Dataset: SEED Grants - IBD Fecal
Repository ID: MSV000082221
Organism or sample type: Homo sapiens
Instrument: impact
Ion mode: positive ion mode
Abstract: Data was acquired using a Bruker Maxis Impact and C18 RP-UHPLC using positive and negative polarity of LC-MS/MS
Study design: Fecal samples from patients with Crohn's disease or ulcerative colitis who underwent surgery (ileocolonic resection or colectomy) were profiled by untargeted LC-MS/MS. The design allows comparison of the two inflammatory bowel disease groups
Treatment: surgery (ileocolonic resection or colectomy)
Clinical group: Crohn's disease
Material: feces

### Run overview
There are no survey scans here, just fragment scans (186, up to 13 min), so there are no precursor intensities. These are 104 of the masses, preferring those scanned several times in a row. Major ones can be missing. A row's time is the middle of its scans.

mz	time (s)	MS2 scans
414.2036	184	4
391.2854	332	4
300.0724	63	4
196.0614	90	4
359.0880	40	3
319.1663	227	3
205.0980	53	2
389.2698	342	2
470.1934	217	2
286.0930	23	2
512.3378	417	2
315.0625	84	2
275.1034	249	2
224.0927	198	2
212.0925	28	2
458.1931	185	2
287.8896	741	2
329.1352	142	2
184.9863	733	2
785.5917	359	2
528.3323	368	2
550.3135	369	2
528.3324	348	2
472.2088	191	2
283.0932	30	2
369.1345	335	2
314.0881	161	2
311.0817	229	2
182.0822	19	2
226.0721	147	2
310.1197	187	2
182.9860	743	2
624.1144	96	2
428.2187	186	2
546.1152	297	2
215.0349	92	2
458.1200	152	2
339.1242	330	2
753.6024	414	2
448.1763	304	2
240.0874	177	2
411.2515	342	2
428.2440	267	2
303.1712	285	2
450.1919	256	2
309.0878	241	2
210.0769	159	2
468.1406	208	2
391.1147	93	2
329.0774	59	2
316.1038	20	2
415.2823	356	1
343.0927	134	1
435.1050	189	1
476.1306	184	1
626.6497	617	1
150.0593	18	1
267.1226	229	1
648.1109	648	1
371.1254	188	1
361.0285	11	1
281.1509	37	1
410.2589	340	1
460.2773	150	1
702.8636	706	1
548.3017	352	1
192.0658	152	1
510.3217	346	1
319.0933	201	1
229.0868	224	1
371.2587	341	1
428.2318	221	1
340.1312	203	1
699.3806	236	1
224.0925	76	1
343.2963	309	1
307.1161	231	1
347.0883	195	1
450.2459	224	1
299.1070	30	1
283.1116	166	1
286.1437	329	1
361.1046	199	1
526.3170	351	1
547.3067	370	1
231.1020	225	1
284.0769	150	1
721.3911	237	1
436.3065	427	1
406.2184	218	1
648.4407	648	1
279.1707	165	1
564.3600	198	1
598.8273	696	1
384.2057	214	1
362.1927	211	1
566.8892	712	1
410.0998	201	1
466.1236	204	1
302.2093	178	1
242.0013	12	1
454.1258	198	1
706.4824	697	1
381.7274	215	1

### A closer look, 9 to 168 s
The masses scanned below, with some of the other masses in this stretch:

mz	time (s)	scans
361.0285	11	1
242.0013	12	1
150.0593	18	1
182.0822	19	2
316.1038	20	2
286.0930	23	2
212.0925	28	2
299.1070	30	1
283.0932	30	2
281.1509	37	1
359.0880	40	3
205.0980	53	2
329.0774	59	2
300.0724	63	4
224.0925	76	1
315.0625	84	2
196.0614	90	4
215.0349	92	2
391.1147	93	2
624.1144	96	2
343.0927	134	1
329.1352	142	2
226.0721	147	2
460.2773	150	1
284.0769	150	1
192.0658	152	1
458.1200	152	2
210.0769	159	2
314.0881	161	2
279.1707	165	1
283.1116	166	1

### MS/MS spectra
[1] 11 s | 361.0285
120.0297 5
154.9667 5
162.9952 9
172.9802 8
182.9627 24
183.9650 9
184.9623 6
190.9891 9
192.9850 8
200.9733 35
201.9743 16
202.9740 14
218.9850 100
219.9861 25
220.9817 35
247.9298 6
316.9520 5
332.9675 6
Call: Reads as inorganic or metal-containing ion.

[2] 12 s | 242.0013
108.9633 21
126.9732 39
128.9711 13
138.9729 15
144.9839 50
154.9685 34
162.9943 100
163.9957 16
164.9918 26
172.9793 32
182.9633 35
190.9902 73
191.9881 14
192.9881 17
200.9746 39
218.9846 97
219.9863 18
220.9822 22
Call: Reads as inorganic or metal-containing ion.

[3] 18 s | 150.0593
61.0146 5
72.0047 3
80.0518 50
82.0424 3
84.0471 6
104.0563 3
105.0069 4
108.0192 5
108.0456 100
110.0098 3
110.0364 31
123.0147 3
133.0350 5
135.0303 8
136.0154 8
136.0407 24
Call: Best ion formula, uncertain: C5H12NO2S+. A better scan would help confirm this. Some main peaks are unassigned, so the spectrum may be mixed.

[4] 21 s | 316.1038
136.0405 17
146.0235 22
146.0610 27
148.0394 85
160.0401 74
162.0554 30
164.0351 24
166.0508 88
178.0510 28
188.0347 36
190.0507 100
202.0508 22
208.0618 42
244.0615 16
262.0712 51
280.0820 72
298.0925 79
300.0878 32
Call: Likely formula C13H17NO8 ([M+H]+, ion C13H18NO8+).
Assigned peaks:
  136.0405: C7H6NO2+
  146.0610: C9H8NO+
  148.0394: C8H6NO2+
  160.0401: C9H6NO2+
  162.0554: C9H8NO2+
  164.0351: C8H6NO3+
  166.0508: C8H8NO3+
  178.0510: C9H8NO3+
  188.0347: C10H6NO3+
  190.0507: C10H8NO3+
  202.0508: C11H8NO3+
  208.0618: C10H10NO4+
  244.0615: C13H10NO4+
  262.0712: C13H12NO5+ loss of 3 H2O
  280.0820: C13H14NO6+ loss of 2 H2O
  298.0925: C13H16NO7+ loss of H2O
Structure candidates for C13H17NO8 [M+H]+, most likely first:
  O=C(O)c1cccc(O)c1NCC(=O)C(O)C(O)C(O)CO (in silico) (0.11)
  O=C(O)c1cccc(O)c1NCC1(O)OC(CO)C(O)C1O (in silico) (0.04)
  something else (0.85)

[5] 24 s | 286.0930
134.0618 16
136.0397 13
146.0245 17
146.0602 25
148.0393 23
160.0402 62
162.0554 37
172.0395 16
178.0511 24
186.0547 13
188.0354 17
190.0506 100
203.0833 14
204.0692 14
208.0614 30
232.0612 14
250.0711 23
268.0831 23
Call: Likely formula C12H15NO7 ([M+H]+, ion C12H16NO7+).
Assigned peaks:
  136.0397: C7H6NO2+
  146.0602: C9H8NO+
  148.0393: C8H6NO2+
  160.0402: C9H6NO2+
  162.0554: C9H8NO2+
  172.0395: C10H6NO2+
  178.0511: C9H8NO3+
  186.0547: C11H8NO2+
  188.0354: C10H6NO3+
  190.0506: C10H8NO3+
  208.0614: C10H10NO4+ loss of C2H6O3
  232.0612: C12H10NO4+ loss of 3 H2O
  250.0711: C12H12NO5+ loss of 2 H2O
  268.0831: C12H14NO6+ loss of H2O
Structure candidates for C12H15NO7 [M+H]+, most likely first:
  O=C(O)c1cccc(O)c1NCC(=O)C(O)C(O)CO (in silico) (0.13)
  O=C(O)c1cccc(O)c1NCC1(O)OCC(O)C1O (in silico) (0.03)
  something else (0.84)

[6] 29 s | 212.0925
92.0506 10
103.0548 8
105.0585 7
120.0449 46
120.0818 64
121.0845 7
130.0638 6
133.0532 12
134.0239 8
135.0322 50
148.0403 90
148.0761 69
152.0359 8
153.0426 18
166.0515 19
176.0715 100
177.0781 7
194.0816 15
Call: Likely formula C10H13NO4 ([M+H]+, ion C10H14NO4+).
Assigned peaks:
  92.0506: C6H6N+
  103.0548: C8H7+
  120.0449: C7H6NO+ loss of C3H8O3
  120.0818: C8H10N+ loss of C2H4O4
  133.0532: C8H7NO+•
  134.0239: C7H4NO2+
  135.0322: C7H5NO2+•
  148.0403: C8H6NO2+
  148.0761: C9H10NO+ loss of CH2O2 + H2O
  152.0359: C7H6NO3+ loss of C3H8O
  153.0426: C7H7NO3+•
  166.0515: C8H8NO3+ loss of C2H6O
  176.0715: C10H10NO2+ loss of 2 H2O
  194.0816: C10H12NO3+ loss of H2O
Structure candidates for C10H13NO4 [M+H]+, most likely first:
  CC(O)CNc1cc(C(=O)O)ccc1O (0.17)
  CC(O)CNc1c(O)cccc1C(=O)O (0.10)
  CC(O)CNc1ccc(O)c(C(=O)O)c1 (in silico) (0.07)
  something else (0.66)

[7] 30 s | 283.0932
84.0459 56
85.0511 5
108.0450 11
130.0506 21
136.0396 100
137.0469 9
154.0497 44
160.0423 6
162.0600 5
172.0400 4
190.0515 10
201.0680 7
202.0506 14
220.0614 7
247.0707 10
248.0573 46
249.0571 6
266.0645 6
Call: Tentatively NC(CCC(=O)Nc1ccc(O)c(C(=O)O)c1)C(=O)O (C12H14N2O6, [M+H]+).
Assigned peaks:
  108.0450: C6H6NO+
  130.0506: C5H8NO3+
  136.0396: C7H6NO2+
  154.0497: C7H8NO3+
  172.0400: C10H6NO2+
  190.0515: C10H8NO3+ loss of C2H7NO3
  201.0680: C11H9N2O2+
  202.0506: C11H8NO3+
  220.0614: C11H10NO4+ loss of CH5NO2
  247.0707: C12H11N2O4+ loss of 2 H2O
  248.0573: C12H10NO5+ loss of H2O + NH3
Structure candidates for C12H14N2O6 [M+H]+, most likely first:
  NC(CCC(=O)Nc1ccc(O)c(C(=O)O)c1)C(=O)O (0.56)
  Nc1ccc(O)c(C(=O)O)c1C(=O)CCC(N)C(=O)O (0.04)
  something else (0.40)

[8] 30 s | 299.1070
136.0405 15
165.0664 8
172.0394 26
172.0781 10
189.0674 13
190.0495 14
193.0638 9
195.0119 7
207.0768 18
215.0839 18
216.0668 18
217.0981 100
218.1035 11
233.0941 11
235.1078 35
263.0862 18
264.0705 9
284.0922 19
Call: Reads as metal adduct ion.

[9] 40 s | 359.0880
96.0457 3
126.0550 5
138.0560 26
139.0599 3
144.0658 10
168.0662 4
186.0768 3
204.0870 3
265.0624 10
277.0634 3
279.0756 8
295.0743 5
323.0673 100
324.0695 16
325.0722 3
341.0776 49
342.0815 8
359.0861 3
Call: Likely formula C17H14N2O7 ([M+H]+, ion C17H15N2O7+).
Assigned peaks:
  126.0550: C6H8NO2+
  138.0560: C7H8NO2+
  265.0624: C15H9N2O3+ loss of C2H6O4
  295.0743: C16H11N2O4+ loss of CH2O2 + H2O
  323.0673: C17H11N2O5+ loss of 2 H2O
  341.0776: C17H13N2O6+ loss of H2O
  359.0861: precursor

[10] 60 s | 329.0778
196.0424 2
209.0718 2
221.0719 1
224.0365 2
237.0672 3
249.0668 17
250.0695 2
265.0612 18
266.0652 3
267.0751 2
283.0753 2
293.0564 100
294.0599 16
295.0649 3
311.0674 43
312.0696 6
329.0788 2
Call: Likely formula C16H12N2O6 ([M+H]+, ion C16H13N2O6+).
Assigned peaks:
  249.0668: C15H9N2O2+ loss of CH4O4
  265.0612: C15H9N2O3+ loss of CH2O2 + H2O
  293.0564: C16H9N2O4+ loss of 2 H2O
  311.0674: C16H11N2O5+ loss of H2O
  329.0788: precursor
Structure candidates for C16H12N2O6 [M+H]+, most likely first:
  Actinocin, Cc1c2oc3c(C)ccc(C(=O)O)c3nc-2c(C(=O)O)c(N)c1=O (0.11)
  something else (0.89)

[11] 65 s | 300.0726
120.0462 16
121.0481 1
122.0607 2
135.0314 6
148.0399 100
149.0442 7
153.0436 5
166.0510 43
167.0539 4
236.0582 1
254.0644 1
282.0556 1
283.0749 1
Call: Likely formula C12H13NO8 ([M+H]+, ion C12H14NO8+).
Assigned peaks:
  148.0399: C8H6NO2+
  166.0510: C8H8NO3+

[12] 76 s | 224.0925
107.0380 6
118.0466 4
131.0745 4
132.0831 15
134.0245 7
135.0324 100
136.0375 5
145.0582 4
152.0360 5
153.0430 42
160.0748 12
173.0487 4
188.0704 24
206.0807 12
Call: Likely formula C11H13NO4 ([M+H]+, ion C11H14NO4+).
Assigned peaks:
  134.0245: C7H4NO2+ loss of C4H10O2
  135.0324: C7H5NO2+•
  153.0430: C7H7NO3+•
  188.0704: C11H10NO2+ loss of 2 H2O
  206.0807: C11H12NO3+ loss of H2O

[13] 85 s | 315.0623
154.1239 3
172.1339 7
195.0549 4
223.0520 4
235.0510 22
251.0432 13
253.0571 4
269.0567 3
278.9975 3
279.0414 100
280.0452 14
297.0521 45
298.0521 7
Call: Likely formula C15H10N2O6 ([M+H]+, ion C15H11N2O6+).
Assigned peaks:
  223.0520: C13H7N2O2+ loss of C2H4O4
  251.0432: C11H9NO6+•
  297.0521: C15H9N2O5+ loss of H2O

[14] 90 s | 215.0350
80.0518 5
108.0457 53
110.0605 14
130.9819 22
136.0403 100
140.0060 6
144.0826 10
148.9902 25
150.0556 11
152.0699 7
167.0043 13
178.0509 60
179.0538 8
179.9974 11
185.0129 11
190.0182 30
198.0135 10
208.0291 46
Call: Likely calcium adduct ion: CaC6H11N2O4+.

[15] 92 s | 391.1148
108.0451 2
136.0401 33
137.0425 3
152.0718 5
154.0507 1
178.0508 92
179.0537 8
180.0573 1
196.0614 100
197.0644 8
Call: Composition C18H19N2O8+; not identified further.
Assigned peaks:
  136.0401: C7H6NO2+
  152.0718: C8H10NO2+
  178.0508: C9H8NO3+
  196.0614: C9H10NO4+

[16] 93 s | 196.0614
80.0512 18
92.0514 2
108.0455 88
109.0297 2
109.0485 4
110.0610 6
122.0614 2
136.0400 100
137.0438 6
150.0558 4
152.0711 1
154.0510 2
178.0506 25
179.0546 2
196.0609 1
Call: Composition C9H10NO4+; not identified further.
Assigned peaks:
  108.0455: C6H6NO+ loss of C3H4O3
  110.0610: C6H8NO+ loss of C3H2O3
  136.0400: C7H6NO2+ loss of C2H4O2
  150.0558: C8H8NO2+ loss of CH2O2
  178.0506: C9H8NO3+ loss of H2O
  196.0609: precursor

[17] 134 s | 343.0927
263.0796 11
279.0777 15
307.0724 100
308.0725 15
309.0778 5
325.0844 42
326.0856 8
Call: Likely formula C17H14N2O6 ([M+H]+, ion C17H15N2O6+).
Assigned peaks:
  263.0796: C13H13NO5+•
  279.0777: C16H11N2O3+ loss of CH2O2 + H2O
  307.0724: C17H11N2O4+ loss of 2 H2O
  325.0844: C17H13N2O5+ loss of H2O

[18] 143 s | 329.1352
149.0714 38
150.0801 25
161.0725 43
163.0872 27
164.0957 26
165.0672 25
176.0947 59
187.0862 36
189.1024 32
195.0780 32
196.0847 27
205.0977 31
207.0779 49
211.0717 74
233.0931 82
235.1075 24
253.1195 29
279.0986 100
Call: Likely formula C14H20N2O7 ([M+H]+, ion C14H21N2O7+).
Assigned peaks:
  149.0714: C8H9N2O+
  150.0801: C8H10N2O+•
  161.0725: C9H9N2O+
  163.0872: C9H11N2O+
  164.0957: C9H12N2O+•
  165.0672: C8H9N2O2+
  176.0947: C10H12N2O+•
  187.0862: C11H11N2O+
  189.1024: C11H13N2O+
  195.0780: C9H11N2O3+
  196.0847: C9H12N2O3+•
  205.0977: C11H13N2O2+
  207.0779: C10H11N2O3+
  211.0717: C9H11N2O4+
  233.0931: C12H13N2O3+
  235.1075: C12H15N2O3+ loss of C2H6O4
  253.1195: C12H17N2O4+ loss of C2H4O3
  279.0986: C13H15N2O5+
Structure candidates for C14H20N2O7 [M+H]+, most likely first:
  CC=C(NC1=C(OC)C(=NCC(=O)O)CC(O)(CO)C1)C(=O)O (0.21)
  COC1=C(NC(C(=O)O)C(C)O)C=C(CO)CC1=NCC(=O)O (in silico) (0.07)
  something else (0.72)

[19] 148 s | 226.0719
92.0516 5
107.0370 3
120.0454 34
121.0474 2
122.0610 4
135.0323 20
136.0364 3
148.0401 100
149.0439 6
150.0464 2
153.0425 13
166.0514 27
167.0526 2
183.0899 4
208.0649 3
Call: Likely formula C10H11NO5 ([M+H]+, ion C10H12NO5+).
Assigned peaks:
  120.0454: C7H6NO+
  135.0323: C7H5NO2+•
  148.0401: C8H6NO2+ loss of C2H6O3
  153.0425: C7H7NO3+•
  166.0514: C8H8NO3+ loss of C2H4O2
Structure candidates for C10H11NO5 [M+H]+, most likely first:
  O=C(O)CCNc1cc(C(=O)O)ccc1O (in silico) (0.17)
  something else (0.83)

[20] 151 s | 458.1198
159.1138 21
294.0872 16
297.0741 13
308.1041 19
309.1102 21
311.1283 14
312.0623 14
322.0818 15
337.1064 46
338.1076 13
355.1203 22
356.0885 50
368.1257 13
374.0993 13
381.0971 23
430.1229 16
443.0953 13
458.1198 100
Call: Neutral losses: C6H10O4 to 312.0623. Formula: undetermined. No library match.

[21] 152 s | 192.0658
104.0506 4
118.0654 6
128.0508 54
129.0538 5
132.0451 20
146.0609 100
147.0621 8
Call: [M+H]+, C10H9NO3, O=C(O)CC1C(O)=Nc2ccccc21, (2-oxo-2,3-dihydro-1H-indol-3-yl)acetic acid [level 2] Regioisomers cannot be ruled out by MS2.
Assigned peaks:
  104.0506: C7H6N+ loss of C3H4O3
  118.0654: C8H8N+ loss of C2H2O3
  128.0508: C9H6N+ loss of CH2O2 + H2O
  132.0451: C8H6NO+ (*C1C(O)=Nc2ccccc21)
  146.0609: C9H8NO+ loss of CH2O2

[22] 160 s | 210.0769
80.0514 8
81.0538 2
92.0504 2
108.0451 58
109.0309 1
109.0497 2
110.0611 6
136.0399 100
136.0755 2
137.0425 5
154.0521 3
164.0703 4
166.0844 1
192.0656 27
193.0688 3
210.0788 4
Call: [M+H]+ of C10H11NO4, probably 2-hydroxy-5-(propanoylamino)benzoic acid, CCC(=O)Nc1ccc(O)c(C(=O)O)c1. Likely class: Benzene and substituted derivatives.
Assigned peaks:
  108.0451: C6H6NO+
  110.0611: C6H8NO+
  136.0399: C7H6NO2+ loss of C3H6O2
  164.0703: C9H10NO2+ loss of CH2O2
  192.0656: C10H10NO3+ loss of H2O
  210.0788: precursor
Structure candidates for C10H11NO4 [M+H]+, most likely first:
  2-hydroxy-5-(propanoylamino)benzoic acid, CCC(=O)Nc1ccc(O)c(C(=O)O)c1 (0.79)
  something else (0.21)

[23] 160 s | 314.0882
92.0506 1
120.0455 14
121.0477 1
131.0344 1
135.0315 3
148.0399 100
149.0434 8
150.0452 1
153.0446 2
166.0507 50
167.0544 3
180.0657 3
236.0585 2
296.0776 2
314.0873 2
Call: Likely formula C13H15NO8 ([M+H]+, ion C13H16NO8+).
Assigned peaks:
  120.0455: C7H6NO+
  148.0399: C8H6NO2+
  166.0507: C8H8NO3+
  314.0873: precursor

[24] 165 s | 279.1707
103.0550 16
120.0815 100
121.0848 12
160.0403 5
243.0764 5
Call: Tentatively 2-[[(2S)-2-amino-3-phenylpropanoyl]amino]hexanoic acid, CCCCC(NC(=O)C(N)Cc1ccccc1)C(=O)O or a related isomer (C15H22N2O3, [M+H]+).
Assigned peaks:
  103.0550: C8H7+
  120.0815: C8H10N+

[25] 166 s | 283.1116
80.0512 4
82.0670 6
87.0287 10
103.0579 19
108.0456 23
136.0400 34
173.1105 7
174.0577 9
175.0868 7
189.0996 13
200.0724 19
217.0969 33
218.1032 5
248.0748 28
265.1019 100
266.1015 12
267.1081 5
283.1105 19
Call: Likely formula C13H18N2O3S ([M+H]+, ion C13H19N2O3S+).
Assigned peaks:
  103.0579: C5H11S+
  108.0456: C6H6NO+
  136.0400: C7H6NO2+
  175.0868: C10H11N2O+
  200.0724: C12H10NO2+
  217.0969: C12H13N2O2+
  248.0748: C13H14NO2S+ loss of H2O + NH3
  265.1019: C13H17N2O2S+ loss of H2O
  283.1105: precursor

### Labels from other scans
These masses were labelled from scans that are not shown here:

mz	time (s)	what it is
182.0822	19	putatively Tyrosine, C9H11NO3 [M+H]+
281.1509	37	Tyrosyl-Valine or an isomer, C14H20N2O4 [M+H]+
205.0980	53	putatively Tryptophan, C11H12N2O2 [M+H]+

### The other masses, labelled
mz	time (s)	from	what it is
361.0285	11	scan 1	probably an inorganic or metal-containing ion
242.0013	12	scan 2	probably an inorganic or metal-containing ion
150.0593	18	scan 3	tentatively C5H12NO2S+ (the spectrum may be mixed)
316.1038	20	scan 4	probably C13H17NO8 [M+H]+
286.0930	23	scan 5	probably C12H15NO7 [M+H]+
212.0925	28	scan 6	probably C10H13NO4 [M+H]+
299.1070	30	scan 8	probably a metal adduct ion
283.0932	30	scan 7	tentatively NC(CCC(=O)Nc1ccc(O)c(C(=O)O)c1)C(=O)O, C12H14N2O6 [M+H]+
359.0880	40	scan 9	probably C17H14N2O7 [M+H]+
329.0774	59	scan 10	probably C16H12N2O6 [M+H]+
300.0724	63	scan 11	probably C12H13NO8 [M+H]+
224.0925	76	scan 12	probably C11H13NO4 [M+H]+
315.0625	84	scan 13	probably C15H10N2O6 [M+H]+
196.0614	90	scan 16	C9H10NO4+
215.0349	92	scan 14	probably a calcium adduct ion
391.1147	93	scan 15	C18H19N2O8+
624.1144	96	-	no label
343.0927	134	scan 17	probably C17H14N2O6 [M+H]+
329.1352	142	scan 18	probably C14H20N2O7 [M+H]+
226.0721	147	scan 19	probably C10H11NO5 [M+H]+
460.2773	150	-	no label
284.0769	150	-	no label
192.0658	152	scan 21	putatively (2-oxo-2,3-dihydro-1H-indol-3-yl)acetic acid, C10H9NO3 [M+H]+
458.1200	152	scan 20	no label
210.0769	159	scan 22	likely 2-hydroxy-5-(propanoylamino)benzoic acid, C10H11NO4 [M+H]+
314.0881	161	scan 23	probably C13H15NO8 [M+H]+
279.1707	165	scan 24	tentatively 2-[[(2S)-2-amino-3-phenylpropanoyl]amino]hexanoic acid or an isomer, C15H22N2O3 [M+H]+
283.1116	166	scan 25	probably C13H18N2O3S [M+H]+